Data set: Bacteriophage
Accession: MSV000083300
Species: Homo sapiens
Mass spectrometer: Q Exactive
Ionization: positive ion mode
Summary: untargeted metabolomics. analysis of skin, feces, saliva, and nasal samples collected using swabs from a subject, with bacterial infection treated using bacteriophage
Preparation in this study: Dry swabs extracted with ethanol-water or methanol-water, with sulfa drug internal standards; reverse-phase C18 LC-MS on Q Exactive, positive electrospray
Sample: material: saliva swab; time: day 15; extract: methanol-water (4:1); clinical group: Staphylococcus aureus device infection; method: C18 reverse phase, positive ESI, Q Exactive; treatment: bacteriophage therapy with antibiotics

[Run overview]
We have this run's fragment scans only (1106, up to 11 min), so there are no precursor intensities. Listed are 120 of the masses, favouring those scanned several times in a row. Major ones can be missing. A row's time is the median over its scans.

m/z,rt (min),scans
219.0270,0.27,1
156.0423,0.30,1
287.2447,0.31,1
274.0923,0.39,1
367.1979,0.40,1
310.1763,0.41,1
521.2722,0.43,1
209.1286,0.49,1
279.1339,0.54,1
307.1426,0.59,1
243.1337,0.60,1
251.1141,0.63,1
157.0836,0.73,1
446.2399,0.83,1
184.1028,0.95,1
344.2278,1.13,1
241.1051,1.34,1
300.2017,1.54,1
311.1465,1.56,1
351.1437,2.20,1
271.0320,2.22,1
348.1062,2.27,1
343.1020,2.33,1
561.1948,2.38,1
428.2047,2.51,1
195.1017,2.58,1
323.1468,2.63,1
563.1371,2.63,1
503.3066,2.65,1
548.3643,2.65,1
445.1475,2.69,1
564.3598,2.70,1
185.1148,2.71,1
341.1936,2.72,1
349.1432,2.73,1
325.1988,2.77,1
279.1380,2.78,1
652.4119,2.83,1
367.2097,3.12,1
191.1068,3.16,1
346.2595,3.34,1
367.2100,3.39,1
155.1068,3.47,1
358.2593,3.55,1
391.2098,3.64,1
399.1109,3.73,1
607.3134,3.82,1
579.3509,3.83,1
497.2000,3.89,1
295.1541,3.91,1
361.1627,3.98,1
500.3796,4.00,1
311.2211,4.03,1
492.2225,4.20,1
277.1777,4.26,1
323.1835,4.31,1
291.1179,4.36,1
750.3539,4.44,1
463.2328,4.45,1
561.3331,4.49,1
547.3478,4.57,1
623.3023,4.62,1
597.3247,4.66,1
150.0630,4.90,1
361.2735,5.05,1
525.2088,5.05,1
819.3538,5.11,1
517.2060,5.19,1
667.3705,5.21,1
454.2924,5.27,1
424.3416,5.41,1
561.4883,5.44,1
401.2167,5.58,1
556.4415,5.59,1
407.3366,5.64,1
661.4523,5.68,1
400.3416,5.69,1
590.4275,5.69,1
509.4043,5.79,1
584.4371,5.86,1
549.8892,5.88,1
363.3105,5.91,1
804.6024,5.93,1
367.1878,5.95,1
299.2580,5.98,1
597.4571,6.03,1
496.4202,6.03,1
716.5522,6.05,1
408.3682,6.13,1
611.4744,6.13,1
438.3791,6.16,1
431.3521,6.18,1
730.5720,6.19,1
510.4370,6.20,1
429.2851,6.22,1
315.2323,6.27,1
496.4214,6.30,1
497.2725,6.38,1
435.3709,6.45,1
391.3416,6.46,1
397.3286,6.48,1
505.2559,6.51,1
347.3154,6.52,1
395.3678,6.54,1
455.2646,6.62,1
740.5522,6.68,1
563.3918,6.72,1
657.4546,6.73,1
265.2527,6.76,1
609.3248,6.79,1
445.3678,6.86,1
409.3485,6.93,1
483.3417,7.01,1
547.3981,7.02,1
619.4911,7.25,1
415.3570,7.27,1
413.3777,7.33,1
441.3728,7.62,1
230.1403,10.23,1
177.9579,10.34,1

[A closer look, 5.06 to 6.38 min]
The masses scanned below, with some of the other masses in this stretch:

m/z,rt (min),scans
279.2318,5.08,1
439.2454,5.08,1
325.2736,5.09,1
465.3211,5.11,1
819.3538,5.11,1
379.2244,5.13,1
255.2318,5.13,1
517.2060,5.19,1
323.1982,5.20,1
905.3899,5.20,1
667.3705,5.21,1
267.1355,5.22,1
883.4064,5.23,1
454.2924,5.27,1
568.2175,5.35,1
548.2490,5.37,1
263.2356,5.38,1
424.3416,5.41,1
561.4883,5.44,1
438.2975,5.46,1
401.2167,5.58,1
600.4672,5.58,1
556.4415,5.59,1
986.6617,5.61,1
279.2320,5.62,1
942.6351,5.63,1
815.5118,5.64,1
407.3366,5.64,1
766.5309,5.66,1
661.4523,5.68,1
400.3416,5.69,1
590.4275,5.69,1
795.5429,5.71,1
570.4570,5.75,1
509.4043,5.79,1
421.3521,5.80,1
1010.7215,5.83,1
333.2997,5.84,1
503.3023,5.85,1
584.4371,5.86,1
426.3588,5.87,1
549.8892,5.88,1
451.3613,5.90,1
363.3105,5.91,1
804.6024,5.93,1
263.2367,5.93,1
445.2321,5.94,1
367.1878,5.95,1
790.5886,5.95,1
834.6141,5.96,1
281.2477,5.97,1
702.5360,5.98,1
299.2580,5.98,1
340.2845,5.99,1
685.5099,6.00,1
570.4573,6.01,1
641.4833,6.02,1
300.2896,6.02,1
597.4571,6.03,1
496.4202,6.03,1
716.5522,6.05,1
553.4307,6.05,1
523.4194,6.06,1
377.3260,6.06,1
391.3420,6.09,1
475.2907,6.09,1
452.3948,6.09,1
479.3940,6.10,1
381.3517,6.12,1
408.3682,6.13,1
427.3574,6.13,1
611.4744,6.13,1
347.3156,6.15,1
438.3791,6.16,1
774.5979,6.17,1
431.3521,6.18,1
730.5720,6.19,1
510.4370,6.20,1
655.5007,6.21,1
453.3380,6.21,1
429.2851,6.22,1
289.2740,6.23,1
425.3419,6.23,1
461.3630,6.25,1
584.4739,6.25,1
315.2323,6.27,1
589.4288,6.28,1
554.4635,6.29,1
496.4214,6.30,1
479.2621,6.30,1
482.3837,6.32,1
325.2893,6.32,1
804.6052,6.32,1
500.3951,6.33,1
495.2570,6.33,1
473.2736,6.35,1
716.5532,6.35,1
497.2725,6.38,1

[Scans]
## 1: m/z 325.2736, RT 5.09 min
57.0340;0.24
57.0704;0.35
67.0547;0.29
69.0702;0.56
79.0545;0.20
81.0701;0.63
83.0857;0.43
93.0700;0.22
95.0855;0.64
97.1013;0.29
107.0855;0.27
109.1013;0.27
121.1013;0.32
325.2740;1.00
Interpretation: Peaks explained: 95.0855 C7H11+, 83.0857 C6H11+, 81.0701 C6H9+, 69.0702 C5H9+. Composition C20H37O3+; not identified further. Class: Glycerolipids.

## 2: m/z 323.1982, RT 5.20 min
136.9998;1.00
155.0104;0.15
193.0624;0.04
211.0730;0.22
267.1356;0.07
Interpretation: Fragment formulas: 211.0730 C7H16O5P+, 155.0104 C3H8O5P+, 136.9998 C3H6O4P+. Likely butyl 3-dibutoxyphosphorylpropanoate, CCCCOC(=O)CCP(=O)(OCCCC)OCCCC (C15H31O5P, [M+H]+). Class: Organic phosphonic acids and derivatives.
Chance of each structure for C15H31O5P [M+H]+: butyl 3-dibutoxyphosphorylpropanoate, CCCCOC(=O)CCP(=O)(OCCCC)OCCCC (0.73); other (0.27)

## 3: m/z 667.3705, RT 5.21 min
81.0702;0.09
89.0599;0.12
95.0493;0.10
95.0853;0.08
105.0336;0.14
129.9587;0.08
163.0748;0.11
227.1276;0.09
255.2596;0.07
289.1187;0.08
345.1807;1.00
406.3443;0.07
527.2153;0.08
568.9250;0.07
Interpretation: Appears at about the same time as scan 2, and the two masses fit one molecule, C15H31O5P, as [M+H]+ there and [2M+Na]+ here. [2M+Na]+ of C15H31O5P; best candidate, uncertain: butyl 3-dibutoxyphosphorylpropanoate, CCCCOC(=O)CCP(=O)(OCCCC)OCCCC. Class: Organic phosphonic acids and derivatives. This ion alone may not settle the call.

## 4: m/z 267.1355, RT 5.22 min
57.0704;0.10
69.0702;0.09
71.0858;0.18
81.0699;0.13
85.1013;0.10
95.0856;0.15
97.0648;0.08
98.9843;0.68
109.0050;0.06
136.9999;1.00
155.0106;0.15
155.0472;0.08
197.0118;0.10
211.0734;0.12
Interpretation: Assigned product ions: 155.0106 C3H8O5P+, 136.9999 C3H6O4P+, 98.9843 H4O4P+, 95.0856 C7H11+, 81.0699 C6H9+, 71.0858 C5H11+. C11H24O5P+; most likely C11H23O5P as [M+H]+. No structure assigned. Class: Organic phosphonic acids and derivatives.

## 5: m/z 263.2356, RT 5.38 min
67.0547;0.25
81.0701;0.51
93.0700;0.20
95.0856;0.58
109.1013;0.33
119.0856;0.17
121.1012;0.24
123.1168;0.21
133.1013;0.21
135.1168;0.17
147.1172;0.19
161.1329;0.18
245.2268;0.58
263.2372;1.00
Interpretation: Assigned ions: 245.2268 C18H29+, 109.1013 C8H13+, 95.0856 C7H11+, 81.0701 C6H9+. Composition C18H31O+; not identified further. Class: Fatty Acyls.

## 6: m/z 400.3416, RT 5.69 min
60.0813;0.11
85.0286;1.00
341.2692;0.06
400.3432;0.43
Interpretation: Peaks explained: 341.2692 C20H37O4+, 85.0286 C4H5O2+, 60.0813 C3H10N+. Composition C23H46NO4+; not identified further. Class: Fatty Acyls.

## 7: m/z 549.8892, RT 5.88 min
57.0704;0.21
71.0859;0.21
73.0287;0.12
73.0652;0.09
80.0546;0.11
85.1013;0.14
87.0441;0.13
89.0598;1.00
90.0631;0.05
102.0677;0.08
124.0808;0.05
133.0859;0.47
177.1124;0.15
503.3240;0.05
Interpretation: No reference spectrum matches. No confident formula. Fragments with one fitting formula: 133.0859 C6H13O3+, 89.0598 C4H9O2+, 85.1013 C6H13+, 71.0859 C5H11+, 57.0704 C4H9+. Possible markers: 133.0859 (polyethylene glycol unit), 89.0598 (polyethylene glycol unit).

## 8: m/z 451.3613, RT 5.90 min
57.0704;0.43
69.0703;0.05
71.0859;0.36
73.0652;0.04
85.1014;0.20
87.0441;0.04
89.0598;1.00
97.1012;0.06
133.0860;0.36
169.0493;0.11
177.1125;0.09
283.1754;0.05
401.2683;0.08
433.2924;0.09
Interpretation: Assigned product ions: 97.1012 C7H13+, 85.1014 C6H13+, 71.0859 C5H11+, 57.0704 C4H9+. [M+H]+ of C24H50O7; a weak lead is Hexaethylene glycol monododecyl ether, CCCCCCCCCCCCOCCOCCOCCOCCOCCOCCO or something close to it. Class: Organooxygen compounds.

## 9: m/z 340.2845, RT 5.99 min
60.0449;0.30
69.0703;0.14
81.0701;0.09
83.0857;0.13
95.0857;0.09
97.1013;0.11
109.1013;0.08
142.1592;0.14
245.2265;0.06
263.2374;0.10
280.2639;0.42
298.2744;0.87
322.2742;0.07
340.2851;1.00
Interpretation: Fragment formulas: 298.2744 C18H36NO2+, 280.2639 C18H34NO+, 142.1592 C9H20N+, 83.0857 C6H11+, 69.0703 C5H9+, 60.0449 C2H6NO+. C20H38NO3+; most likely C20H37NO3 as [M+H]+. No structure assigned. Class: Fatty Acyls.

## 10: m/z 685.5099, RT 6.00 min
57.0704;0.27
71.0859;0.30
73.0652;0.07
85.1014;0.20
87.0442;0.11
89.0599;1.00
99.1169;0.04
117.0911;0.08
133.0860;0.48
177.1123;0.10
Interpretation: Fragment formulas: 133.0860 C6H13O3+, 89.0599 C4H9O2+, 71.0859 C5H11+, 57.0704 C4H9+. Composition C35H73O12+; not identified further. Class: Organooxygen compounds.

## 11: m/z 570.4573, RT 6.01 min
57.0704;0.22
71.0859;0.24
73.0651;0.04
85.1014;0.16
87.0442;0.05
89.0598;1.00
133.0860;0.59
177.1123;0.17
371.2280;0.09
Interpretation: [M+NH4]+ of C29H60O9; a weak lead is CCCCCCCCCCCCCOCCOCCOCCOCCOCCOCCOCCOCCO or something close to it. Class: Organooxygen compounds.
Chance of each structure for C29H60O9 [M+NH4]+: CCCCCCCCCCCCCOCCOCCOCCOCCOCCOCCOCCOCCO (0.41); CC(C)CCCCCCCCCCOCCOCCOCCOCCOCCOCCOCCOCCO (0.10); other (0.49)

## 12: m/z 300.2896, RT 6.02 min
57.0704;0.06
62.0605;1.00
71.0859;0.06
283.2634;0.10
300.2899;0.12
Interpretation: Neutral losses: H3N (ammonia) to 283.2634. Neutral formula C18H37NO2 ([M+H]+); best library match Palmitoylethanolamide, SMILES C(CC)CCCCCCCCCCCCC(=O)NCCO. The spectrum does not place double bonds or branches. Class: Organic acids and derivatives / Carboximidic acids and derivatives.

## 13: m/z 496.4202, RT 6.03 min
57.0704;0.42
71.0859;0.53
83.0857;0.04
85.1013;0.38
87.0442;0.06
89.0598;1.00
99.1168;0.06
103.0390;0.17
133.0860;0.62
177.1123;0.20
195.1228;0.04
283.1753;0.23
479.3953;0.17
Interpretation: Peaks explained: 71.0859 C5H11+, 57.0704 C4H9+. C26H58NO7+; most likely C26H54O7 as [M+NH4]+. No structure assigned. Class: Organooxygen compounds.
Chance of each structure for C26H54O7 [M+NH4]+: 3,6,9,12,15,18-Hexaoxadotriacontan-1-ol, CCCCCCCCCCCCCCOCCOCCOCCOCCOCCOCCO (0.48); other (0.52)

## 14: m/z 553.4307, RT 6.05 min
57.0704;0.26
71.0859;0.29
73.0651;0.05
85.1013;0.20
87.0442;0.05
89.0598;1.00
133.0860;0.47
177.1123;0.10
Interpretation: Appears at about the same time as scan 11, and the two masses fit one molecule, C29H60O9, as [M+NH4]+ there and [M+H]+ here. The ion is then C29H61O9+.

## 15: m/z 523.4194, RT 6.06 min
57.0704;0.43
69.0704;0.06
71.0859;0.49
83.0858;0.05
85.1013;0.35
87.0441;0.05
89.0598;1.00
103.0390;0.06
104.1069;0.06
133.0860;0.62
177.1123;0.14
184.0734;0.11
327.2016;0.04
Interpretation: Assigned ions: 85.1013 C6H13+, 71.0859 C5H11+, 57.0704 C4H9+. C28H59O8+; most likely C28H58O8 as [M+H]+. No structure assigned. Class: Organooxygen compounds.
Chance of each structure for C28H58O8 [M+H]+: CCCCCCCCCCCCCCOCCOCCOCCOCCOCCOCCOCCO (0.48); CCCCCCCCCCCC(C)COCCOCCOCCOCCOCCOCCOCCO (in silico) (0.03); other (0.49)

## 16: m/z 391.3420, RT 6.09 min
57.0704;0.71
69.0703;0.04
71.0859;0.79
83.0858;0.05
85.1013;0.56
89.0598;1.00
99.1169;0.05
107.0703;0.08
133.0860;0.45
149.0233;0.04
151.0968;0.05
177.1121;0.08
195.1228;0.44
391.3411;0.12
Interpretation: Fragment formulas: 195.1228 C8H19O5+, 85.1013 C6H13+, 71.0859 C5H11+, 57.0704 C4H9+. Composition C22H47O5+; not identified further. Class: Organooxygen compounds.

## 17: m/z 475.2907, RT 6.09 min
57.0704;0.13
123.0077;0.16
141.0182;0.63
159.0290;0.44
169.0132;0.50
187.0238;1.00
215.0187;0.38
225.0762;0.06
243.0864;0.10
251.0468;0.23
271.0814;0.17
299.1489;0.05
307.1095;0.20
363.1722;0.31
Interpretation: Fragment formulas: 187.0238 C7H7O6+, 169.0132 C7H5O5+, 141.0182 C6H5O4+. C24H43O9+; most likely C24H42O9 as [M+H]+. No structure assigned. Class: Carboxylic acids and derivatives.

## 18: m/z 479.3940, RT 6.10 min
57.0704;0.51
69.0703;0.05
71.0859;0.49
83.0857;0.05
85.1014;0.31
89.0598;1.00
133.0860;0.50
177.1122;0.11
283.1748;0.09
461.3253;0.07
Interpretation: Comes out with scan 13, and the two masses fit one molecule, C26H54O7, as [M+NH4]+ there and [M+H]+ here. Fragment formulas: 85.1014 C6H13+, 71.0859 C5H11+, 57.0704 C4H9+. [M+H]+ of C26H54O7; a weak lead is 3,6,9,12,15,18-Hexaoxadotriacontan-1-ol, CCCCCCCCCCCCCCOCCOCCOCCOCCOCCOCCO or something close to it. Class: Organooxygen compounds.

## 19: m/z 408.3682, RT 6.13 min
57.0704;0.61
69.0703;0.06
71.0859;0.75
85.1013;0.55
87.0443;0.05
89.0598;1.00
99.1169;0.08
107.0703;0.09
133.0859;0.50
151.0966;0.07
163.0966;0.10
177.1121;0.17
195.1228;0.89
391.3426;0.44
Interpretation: Assigned ions: 195.1228 C8H19O5+, 85.1013 C6H13+, 71.0859 C5H11+, 57.0704 C4H9+. [M+NH4]+ of C22H46O5; a weak lead is 2-[2-[2-(2-tetradecoxyethoxy)ethoxy]ethoxy]ethanol, CCCCCCCCCCCCCCOCCOCCOCCOCCO or something close to it. Class: Organooxygen compounds.

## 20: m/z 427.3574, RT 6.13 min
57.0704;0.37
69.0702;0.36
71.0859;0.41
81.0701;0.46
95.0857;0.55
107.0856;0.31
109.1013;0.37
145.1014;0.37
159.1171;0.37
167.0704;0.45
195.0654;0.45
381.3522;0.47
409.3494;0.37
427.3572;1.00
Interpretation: Peaks explained: 381.3522 C28H45+, 95.0857 C7H11+, 81.0701 C6H9+. Composition C29H47O2+; not identified further.

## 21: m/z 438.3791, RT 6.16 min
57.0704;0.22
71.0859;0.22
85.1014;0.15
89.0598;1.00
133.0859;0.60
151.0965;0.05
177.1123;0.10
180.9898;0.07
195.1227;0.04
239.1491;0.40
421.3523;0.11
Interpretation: Peaks explained: 239.1491 C10H23O6+, 71.0859 C5H11+. C23H52NO6+; most likely C23H48O6 as [M+NH4]+. No structure assigned. Class: Organooxygen compounds.

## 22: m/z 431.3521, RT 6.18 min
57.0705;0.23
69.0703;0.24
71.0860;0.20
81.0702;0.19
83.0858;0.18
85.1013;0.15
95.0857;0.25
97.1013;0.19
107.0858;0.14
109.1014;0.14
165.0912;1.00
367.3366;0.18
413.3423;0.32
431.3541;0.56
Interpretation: Assigned product ions: 413.3423 C28H45O2+, 165.0912 C10H13O2+, 95.0857 C7H11+. Composition C28H47O3+; not identified further.

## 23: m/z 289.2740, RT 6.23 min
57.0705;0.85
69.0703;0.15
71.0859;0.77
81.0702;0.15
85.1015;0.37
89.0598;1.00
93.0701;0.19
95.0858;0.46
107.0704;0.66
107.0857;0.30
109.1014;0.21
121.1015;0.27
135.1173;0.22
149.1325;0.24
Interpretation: Assigned product ions: 107.0704 C4H11O3+, 95.0858 C7H11+, 71.0859 C5H11+, 57.0705 C4H9+. C17H37O3+; most likely C17H36O3 as [M+H]+. No structure assigned.

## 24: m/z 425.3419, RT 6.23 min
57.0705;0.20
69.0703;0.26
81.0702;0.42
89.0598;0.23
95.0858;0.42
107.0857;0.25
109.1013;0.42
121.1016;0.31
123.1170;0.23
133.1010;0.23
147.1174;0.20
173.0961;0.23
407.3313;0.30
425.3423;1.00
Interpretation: Fragments: 407.3313 C29H43O+, 121.1016 C9H13+, 109.1013 C8H13+, 95.0858 C7H11+, 81.0702 C6H9+, 69.0703 C5H9+. Composition C29H45O2+; not identified further.

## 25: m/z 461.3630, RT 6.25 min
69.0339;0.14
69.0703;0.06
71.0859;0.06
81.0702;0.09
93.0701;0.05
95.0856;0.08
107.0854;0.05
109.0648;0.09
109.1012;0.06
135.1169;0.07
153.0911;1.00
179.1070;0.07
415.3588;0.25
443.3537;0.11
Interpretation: Fragment formulas: 443.3537 C29H47O3+, 415.3588 C28H47O2+, 153.0911 C9H13O2+, 109.0648 C7H9O+, 81.0702 C6H9+, 69.0339 C4H5O+. Composition C29H49O4+; not identified further.

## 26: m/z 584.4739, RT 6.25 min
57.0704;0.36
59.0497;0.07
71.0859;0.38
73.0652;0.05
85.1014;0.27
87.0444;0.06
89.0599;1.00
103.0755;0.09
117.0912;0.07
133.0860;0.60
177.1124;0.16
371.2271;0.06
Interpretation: Assigned ions: 133.0860 C6H13O3+, 89.0599 C4H9O2+, 71.0859 C5H11+. [M+NH4]+ of C30H62O9; a weak lead is CCCCCCCCCCCCCCOCCOCCOCCOCCOCCOCCOCCOCCO or something close to it. Class: Organooxygen compounds.

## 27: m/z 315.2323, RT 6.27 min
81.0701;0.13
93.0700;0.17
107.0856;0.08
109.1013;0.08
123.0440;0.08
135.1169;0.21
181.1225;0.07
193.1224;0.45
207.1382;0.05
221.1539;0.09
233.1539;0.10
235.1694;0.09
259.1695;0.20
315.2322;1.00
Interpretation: Fragments: 193.1224 C12H17O2+, 135.1169 C10H15+. C21H31O2+; most likely C21H30O2 as [M+H]+. No structure assigned.
Chance of each structure for C21H30O2 [M+H]+: delta9-Tetrahydrocannabinol, CCCCCc1cc(O)c2c(c1)OC(C)(C)C1CCC(C)=CC21 (0.21); Cannabidiol, C=C(C)C1CCC(C)=CC1c1c(O)cc(CCCCC)cc1O (0.19); Isotetrahydrocannabinol, C=C(C)C1CCC2(C)CC1c1c(O)cc(CCCCC)cc1O2 (0.04); C=C(C)C1CCC=C(C)C1c1c(O)cc(CCCCC)cc1O (0.04); CC=CC1CCC(C)=CC1c1c(O)cc(CCCCC)cc1O (0.04); other (0.48)

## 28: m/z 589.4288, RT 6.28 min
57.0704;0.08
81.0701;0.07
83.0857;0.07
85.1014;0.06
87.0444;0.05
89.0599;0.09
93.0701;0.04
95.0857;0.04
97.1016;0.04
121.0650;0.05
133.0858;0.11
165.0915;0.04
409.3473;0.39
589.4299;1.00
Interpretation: Comes out with scan 26, and the two masses fit one molecule, C30H62O9, as [M+NH4]+ there and [M+Na]+ here. So this ion is probably C30H62NaO9+.

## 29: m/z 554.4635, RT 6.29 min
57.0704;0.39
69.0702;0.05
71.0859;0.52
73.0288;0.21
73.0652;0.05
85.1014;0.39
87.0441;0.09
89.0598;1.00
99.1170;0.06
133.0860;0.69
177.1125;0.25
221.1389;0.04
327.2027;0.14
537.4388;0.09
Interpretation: Assigned ions: 327.2027 C14H31O8+, 87.0441 C4H7O2+, 85.1014 C6H13+, 73.0288 C3H5O2+, 71.0859 C5H11+, 57.0704 C4H9+. [M+NH4]+ of C29H60O8; a weak lead is CCCCCCCCCCCCCCCOCCOCCOCCOCCOCCOCCOCCO or something close to it. Class: Organooxygen compounds.

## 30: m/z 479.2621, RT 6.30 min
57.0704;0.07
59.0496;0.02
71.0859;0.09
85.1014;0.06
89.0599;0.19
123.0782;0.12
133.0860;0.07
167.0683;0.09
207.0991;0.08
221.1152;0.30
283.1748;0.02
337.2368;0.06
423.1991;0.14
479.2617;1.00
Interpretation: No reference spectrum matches. Formula candidates: C24H40NaO8+ 0.30. Losses from the precursor: C4H8 to 423.1991. Fragments with one fitting formula: 133.0860 C6H13O3+, 89.0599 C4H9O2+, 85.1014 C6H13+, 71.0859 C5H11+, 57.0704 C4H9+. Possible markers: 133.0860 (polyethylene glycol unit), 89.0599 (polyethylene glycol unit).

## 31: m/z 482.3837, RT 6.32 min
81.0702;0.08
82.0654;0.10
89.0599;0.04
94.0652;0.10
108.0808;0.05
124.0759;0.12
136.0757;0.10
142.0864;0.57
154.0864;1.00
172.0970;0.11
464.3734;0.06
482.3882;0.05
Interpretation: Tentative composition C28H52NO5+. This ion alone may not settle the call.

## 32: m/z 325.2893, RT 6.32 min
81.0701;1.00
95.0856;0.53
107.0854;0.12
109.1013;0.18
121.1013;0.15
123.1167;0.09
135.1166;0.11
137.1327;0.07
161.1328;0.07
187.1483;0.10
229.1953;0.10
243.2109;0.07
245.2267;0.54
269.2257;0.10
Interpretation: Assigned product ions: 245.2267 C18H29+, 81.0701 C6H9+. Formula only (level 4): ion C24H37+; adduct uncertain.

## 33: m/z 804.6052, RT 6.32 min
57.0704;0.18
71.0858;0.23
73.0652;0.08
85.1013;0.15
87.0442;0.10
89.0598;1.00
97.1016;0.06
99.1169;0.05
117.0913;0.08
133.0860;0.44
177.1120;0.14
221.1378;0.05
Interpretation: Fragments: 133.0860 C6H13O3+, 89.0598 C4H9O2+, 71.0858 C5H11+. [M+NH4]+ of C40H82O14; a weak lead is CCCCCCCCCCCCCCOCCOCCOCCOCCOCCOCCOCCOCCOCCOCCOCCOCCOCCO or something close to it. Class: Organooxygen compounds.

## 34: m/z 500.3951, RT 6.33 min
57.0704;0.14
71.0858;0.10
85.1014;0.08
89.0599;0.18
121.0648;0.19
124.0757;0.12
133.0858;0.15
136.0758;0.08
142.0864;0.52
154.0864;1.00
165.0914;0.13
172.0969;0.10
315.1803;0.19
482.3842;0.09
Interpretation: Tentative composition C28H54NO6+. A better scan would help confirm this.

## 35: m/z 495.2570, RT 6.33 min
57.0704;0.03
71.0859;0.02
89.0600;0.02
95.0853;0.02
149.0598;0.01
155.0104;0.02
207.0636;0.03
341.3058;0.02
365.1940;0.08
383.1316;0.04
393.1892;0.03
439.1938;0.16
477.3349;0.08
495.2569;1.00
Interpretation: C24H40NaO9+; most likely C24H40O9 as [M+Na]+. No structure assigned. This ion alone may not settle the call.

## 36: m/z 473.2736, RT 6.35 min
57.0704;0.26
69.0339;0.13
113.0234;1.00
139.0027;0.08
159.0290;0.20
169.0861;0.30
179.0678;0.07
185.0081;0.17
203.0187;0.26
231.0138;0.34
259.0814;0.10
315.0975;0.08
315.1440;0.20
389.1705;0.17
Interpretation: Appears at about the same time as scan 35, and together they fit one molecule, C24H40O9, as [M+Na]+ there and [M+H]+ here. The ion is then C24H41O9+.
Chance of each structure for C24H40O9 [M+H]+: tetrabutyl oxolane-2,3,4,5-tetracarboxylate, CCCCOC(=O)C1OC(C(=O)OCCCC)C(C(=O)OCCCC)C1C(=O)OCCCC (0.15); tetrakis(2-methylpropyl) oxolane-2,3,4,5-tetracarboxylate, CC(C)COC(=O)C1OC(C(=O)OCC(C)C)C(C(=O)OCC(C)C)C1C(=O)OCC(C)C (0.13); other (0.72)

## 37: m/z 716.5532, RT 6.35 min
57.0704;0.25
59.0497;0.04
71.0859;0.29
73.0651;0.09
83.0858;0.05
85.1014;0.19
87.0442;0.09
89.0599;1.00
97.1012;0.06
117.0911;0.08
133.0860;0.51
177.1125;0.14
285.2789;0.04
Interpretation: Assigned ions: 133.0860 C6H13O3+, 89.0599 C4H9O2+. [M+NH4]+ of C36H74O12; a weak lead is CCCCCCCCCCCCCCOCCOCCOCCOCCOCCOCCOCCOCCOCCOCCOCCO or something close to it. Class: Organooxygen compounds.

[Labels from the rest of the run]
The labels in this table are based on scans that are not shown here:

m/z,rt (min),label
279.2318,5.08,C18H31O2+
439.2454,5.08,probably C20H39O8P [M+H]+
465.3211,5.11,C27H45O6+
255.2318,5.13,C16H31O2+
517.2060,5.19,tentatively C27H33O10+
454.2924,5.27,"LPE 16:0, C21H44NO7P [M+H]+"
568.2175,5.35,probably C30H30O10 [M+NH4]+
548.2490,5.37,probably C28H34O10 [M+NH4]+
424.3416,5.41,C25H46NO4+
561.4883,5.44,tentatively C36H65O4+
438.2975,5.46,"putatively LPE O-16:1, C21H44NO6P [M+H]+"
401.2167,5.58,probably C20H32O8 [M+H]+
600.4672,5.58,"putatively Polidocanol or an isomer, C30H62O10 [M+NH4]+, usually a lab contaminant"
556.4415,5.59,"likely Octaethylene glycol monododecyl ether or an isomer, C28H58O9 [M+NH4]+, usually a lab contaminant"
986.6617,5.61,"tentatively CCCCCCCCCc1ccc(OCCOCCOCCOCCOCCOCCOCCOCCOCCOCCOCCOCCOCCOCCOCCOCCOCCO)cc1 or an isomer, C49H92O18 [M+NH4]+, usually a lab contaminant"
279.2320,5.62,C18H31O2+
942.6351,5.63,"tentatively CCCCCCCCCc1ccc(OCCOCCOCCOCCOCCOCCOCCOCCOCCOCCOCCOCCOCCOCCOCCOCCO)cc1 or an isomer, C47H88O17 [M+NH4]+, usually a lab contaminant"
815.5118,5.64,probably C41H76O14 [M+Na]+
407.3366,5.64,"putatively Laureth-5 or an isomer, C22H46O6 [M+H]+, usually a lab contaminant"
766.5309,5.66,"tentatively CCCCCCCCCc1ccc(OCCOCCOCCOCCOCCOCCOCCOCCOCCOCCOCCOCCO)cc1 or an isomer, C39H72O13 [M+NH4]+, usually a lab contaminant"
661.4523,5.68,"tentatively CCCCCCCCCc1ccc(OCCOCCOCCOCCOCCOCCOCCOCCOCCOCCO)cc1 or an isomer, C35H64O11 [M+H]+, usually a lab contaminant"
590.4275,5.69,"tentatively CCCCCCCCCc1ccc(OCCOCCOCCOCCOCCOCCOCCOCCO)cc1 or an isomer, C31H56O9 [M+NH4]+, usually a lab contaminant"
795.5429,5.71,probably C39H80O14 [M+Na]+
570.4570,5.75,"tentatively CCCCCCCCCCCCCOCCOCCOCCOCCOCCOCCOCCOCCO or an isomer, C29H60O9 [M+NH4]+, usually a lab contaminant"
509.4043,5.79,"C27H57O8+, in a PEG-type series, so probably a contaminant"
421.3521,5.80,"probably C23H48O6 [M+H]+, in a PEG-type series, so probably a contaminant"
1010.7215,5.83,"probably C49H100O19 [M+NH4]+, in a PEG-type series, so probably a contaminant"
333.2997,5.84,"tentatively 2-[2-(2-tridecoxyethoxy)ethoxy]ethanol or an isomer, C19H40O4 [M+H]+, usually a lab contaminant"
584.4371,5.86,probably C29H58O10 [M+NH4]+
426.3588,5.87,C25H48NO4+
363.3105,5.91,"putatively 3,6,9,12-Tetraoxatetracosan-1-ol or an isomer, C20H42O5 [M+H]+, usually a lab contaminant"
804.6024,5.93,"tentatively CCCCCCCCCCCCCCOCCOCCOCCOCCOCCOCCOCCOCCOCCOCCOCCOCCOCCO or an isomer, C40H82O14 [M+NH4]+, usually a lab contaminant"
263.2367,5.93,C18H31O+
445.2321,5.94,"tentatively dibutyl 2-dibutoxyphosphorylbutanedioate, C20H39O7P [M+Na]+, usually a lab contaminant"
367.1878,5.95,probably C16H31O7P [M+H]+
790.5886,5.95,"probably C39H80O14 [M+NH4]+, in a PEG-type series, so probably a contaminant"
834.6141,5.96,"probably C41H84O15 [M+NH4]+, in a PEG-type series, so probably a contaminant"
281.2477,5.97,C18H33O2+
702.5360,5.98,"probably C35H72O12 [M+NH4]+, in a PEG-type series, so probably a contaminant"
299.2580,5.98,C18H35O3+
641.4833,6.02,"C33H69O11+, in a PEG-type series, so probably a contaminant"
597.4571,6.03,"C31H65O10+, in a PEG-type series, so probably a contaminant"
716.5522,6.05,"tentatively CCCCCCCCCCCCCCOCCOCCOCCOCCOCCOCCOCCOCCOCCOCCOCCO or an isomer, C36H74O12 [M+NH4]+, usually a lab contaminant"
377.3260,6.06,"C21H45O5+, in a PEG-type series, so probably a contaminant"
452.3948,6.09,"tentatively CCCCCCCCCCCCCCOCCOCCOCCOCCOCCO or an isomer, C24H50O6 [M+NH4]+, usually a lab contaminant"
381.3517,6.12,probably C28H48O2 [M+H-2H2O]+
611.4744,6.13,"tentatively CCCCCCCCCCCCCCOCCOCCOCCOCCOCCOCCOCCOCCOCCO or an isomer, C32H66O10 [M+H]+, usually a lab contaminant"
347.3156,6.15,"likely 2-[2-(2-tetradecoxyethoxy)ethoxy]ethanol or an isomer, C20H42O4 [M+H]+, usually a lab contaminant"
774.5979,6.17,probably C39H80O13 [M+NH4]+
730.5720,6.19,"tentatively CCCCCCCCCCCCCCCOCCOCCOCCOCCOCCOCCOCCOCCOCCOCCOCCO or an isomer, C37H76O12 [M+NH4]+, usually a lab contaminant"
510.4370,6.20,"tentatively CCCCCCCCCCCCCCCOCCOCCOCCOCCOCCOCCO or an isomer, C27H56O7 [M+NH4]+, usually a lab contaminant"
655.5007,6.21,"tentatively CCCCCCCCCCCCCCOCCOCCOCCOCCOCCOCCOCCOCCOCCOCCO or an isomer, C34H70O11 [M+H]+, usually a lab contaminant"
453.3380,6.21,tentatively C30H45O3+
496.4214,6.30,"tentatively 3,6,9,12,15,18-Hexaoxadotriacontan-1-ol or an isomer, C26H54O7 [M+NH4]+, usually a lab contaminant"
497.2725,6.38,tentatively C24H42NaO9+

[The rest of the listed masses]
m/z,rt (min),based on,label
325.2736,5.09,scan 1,C20H37O3+
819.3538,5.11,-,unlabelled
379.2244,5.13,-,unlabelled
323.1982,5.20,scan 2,"likely butyl 3-dibutoxyphosphorylpropanoate, C15H31O5P [M+H]+, usually a lab contaminant"
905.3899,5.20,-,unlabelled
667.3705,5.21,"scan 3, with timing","probably [2M+Na]+ of the molecule that gives 323.1982 (likely butyl 3-dibutoxyphosphorylpropanoate), usually a lab contaminant"
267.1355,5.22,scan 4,probably C11H23O5P [M+H]+
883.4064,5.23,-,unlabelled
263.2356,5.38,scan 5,C18H31O+
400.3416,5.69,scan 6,C23H46NO4+
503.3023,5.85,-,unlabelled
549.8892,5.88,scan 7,unlabelled
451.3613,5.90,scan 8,"tentatively Hexaethylene glycol monododecyl ether or an isomer, C24H50O7 [M+H]+, usually a lab contaminant"
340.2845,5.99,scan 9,probably C20H37NO3 [M+H]+
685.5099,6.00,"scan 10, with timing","probably [M+H]+ of the molecule that gives 702.5360 (C35H72O12), in a PEG-type series, so probably a contaminant"
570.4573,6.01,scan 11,"tentatively CCCCCCCCCCCCCOCCOCCOCCOCCOCCOCCOCCOCCO or an isomer, C29H60O9 [M+NH4]+, usually a lab contaminant"
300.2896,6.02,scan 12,"putatively Palmitoylethanolamide or an isomer, C18H37NO2 [M+H]+"
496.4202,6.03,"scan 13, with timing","probably [M+NH4]+ of the molecule that gives 479.3940 (tentatively 3,6,9,12,15,18-Hexaoxadotriacontan-1-ol or an isomer), usually a lab contaminant"
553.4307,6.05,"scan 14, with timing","probably [M+H]+ of the molecule that gives 570.4573 (tentatively CCCCCCCCCCCCCOCCOCCOCCOCCOCCOCCOCCOCCO or an isomer), usually a lab contaminant"
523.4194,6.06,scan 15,"probably C28H58O8 [M+H]+, in a PEG-type series, so probably a contaminant"
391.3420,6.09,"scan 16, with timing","probably [M+H]+ of the molecule that gives 408.3682 (C22H46O5), usually a lab contaminant"
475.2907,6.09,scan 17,probably C24H42O9 [M+H]+
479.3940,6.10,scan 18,"tentatively 3,6,9,12,15,18-Hexaoxadotriacontan-1-ol or an isomer, C26H54O7 [M+H]+, usually a lab contaminant"
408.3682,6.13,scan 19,"tentatively 2-[2-[2-(2-tetradecoxyethoxy)ethoxy]ethoxy]ethanol or an isomer, C22H46O5 [M+NH4]+, usually a lab contaminant"
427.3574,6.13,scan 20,C29H47O2+
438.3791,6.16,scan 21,"probably C23H48O6 [M+NH4]+, in a PEG-type series, so probably a contaminant"
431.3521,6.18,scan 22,C28H47O3+
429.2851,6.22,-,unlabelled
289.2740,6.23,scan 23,"probably C17H36O3 [M+H]+, in a PEG-type series, so probably a contaminant"
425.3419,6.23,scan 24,C29H45O2+
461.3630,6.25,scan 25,C29H49O4+
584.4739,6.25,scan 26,"tentatively CCCCCCCCCCCCCCOCCOCCOCCOCCOCCOCCOCCOCCO or an isomer, C30H62O9 [M+NH4]+, usually a lab contaminant"
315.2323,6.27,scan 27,probably C21H30O2 [M+H]+
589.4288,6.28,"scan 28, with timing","probably [M+Na]+ of the molecule that gives 584.4739 (tentatively CCCCCCCCCCCCCCOCCOCCOCCOCCOCCOCCOCCOCCO or an isomer), usually a lab contaminant"
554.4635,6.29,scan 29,"tentatively CCCCCCCCCCCCCCCOCCOCCOCCOCCOCCOCCOCCO or an isomer, C29H60O8 [M+NH4]+, usually a lab contaminant"
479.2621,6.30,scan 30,unlabelled
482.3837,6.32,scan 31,tentatively C28H52NO5+
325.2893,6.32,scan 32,C24H37+
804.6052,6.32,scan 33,"tentatively CCCCCCCCCCCCCCOCCOCCOCCOCCOCCOCCOCCOCCOCCOCCOCCOCCOCCO or an isomer, C40H82O14 [M+NH4]+, usually a lab contaminant"
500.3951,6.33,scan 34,tentatively C28H54NO6+
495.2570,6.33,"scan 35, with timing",probably [M+Na]+ of the molecule that gives 473.2736 (C24H40O9)
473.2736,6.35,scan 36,probably C24H40O9 [M+H]+
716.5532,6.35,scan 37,"tentatively CCCCCCCCCCCCCCOCCOCCOCCOCCOCCOCCOCCOCCOCCOCCOCCO or an isomer, C36H74O12 [M+NH4]+, usually a lab contaminant"

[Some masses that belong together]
- At 5.20 min, 2 masses probably come from one molecule, likely butyl 3-dibutoxyphosphorylpropanoate (C15H31O5P), usually a lab contaminant: 323.1982 [M+H]+ and 667.3705 [2M+Na]+.
- At 5.98 min, 2 masses probably come from one molecule, C35H72O12, in a PEG-type series, so probably a contaminant: 702.5360 [M+NH4]+ and 685.5099 [M+H]+.
- At 6.01 min, 2 masses probably come from one molecule, tentatively CCCCCCCCCCCCCOCCOCCOCCOCCOCCOCCOCCOCCO or an isomer (C29H60O9), usually a lab contaminant: 570.4573 [M+NH4]+ and 553.4307 [M+H]+.
- At 6.10 min, 2 masses probably come from one molecule, tentatively 3,6,9,12,15,18-Hexaoxadotriacontan-1-ol or an isomer (C26H54O7), usually a lab contaminant: 479.3940 [M+H]+ and 496.4202 [M+NH4]+.
- At 6.13 min, 2 masses probably come from one molecule, tentatively 2-[2-[2-(2-tetradecoxyethoxy)ethoxy]ethoxy]ethanol or an isomer (C22H46O5), usually a lab contaminant: 408.3682 [M+NH4]+ and 391.3420 [M+H]+.
- At 6.25 min, 2 masses probably come from one molecule, tentatively CCCCCCCCCCCCCCOCCOCCOCCOCCOCCOCCOCCOCCO or an isomer (C30H62O9), usually a lab contaminant: 584.4739 [M+NH4]+ and 589.4288 [M+Na]+.
- At 6.35 min, 2 masses probably come from one molecule, C24H40O9: 473.2736 [M+H]+ and 495.2570 [M+Na]+.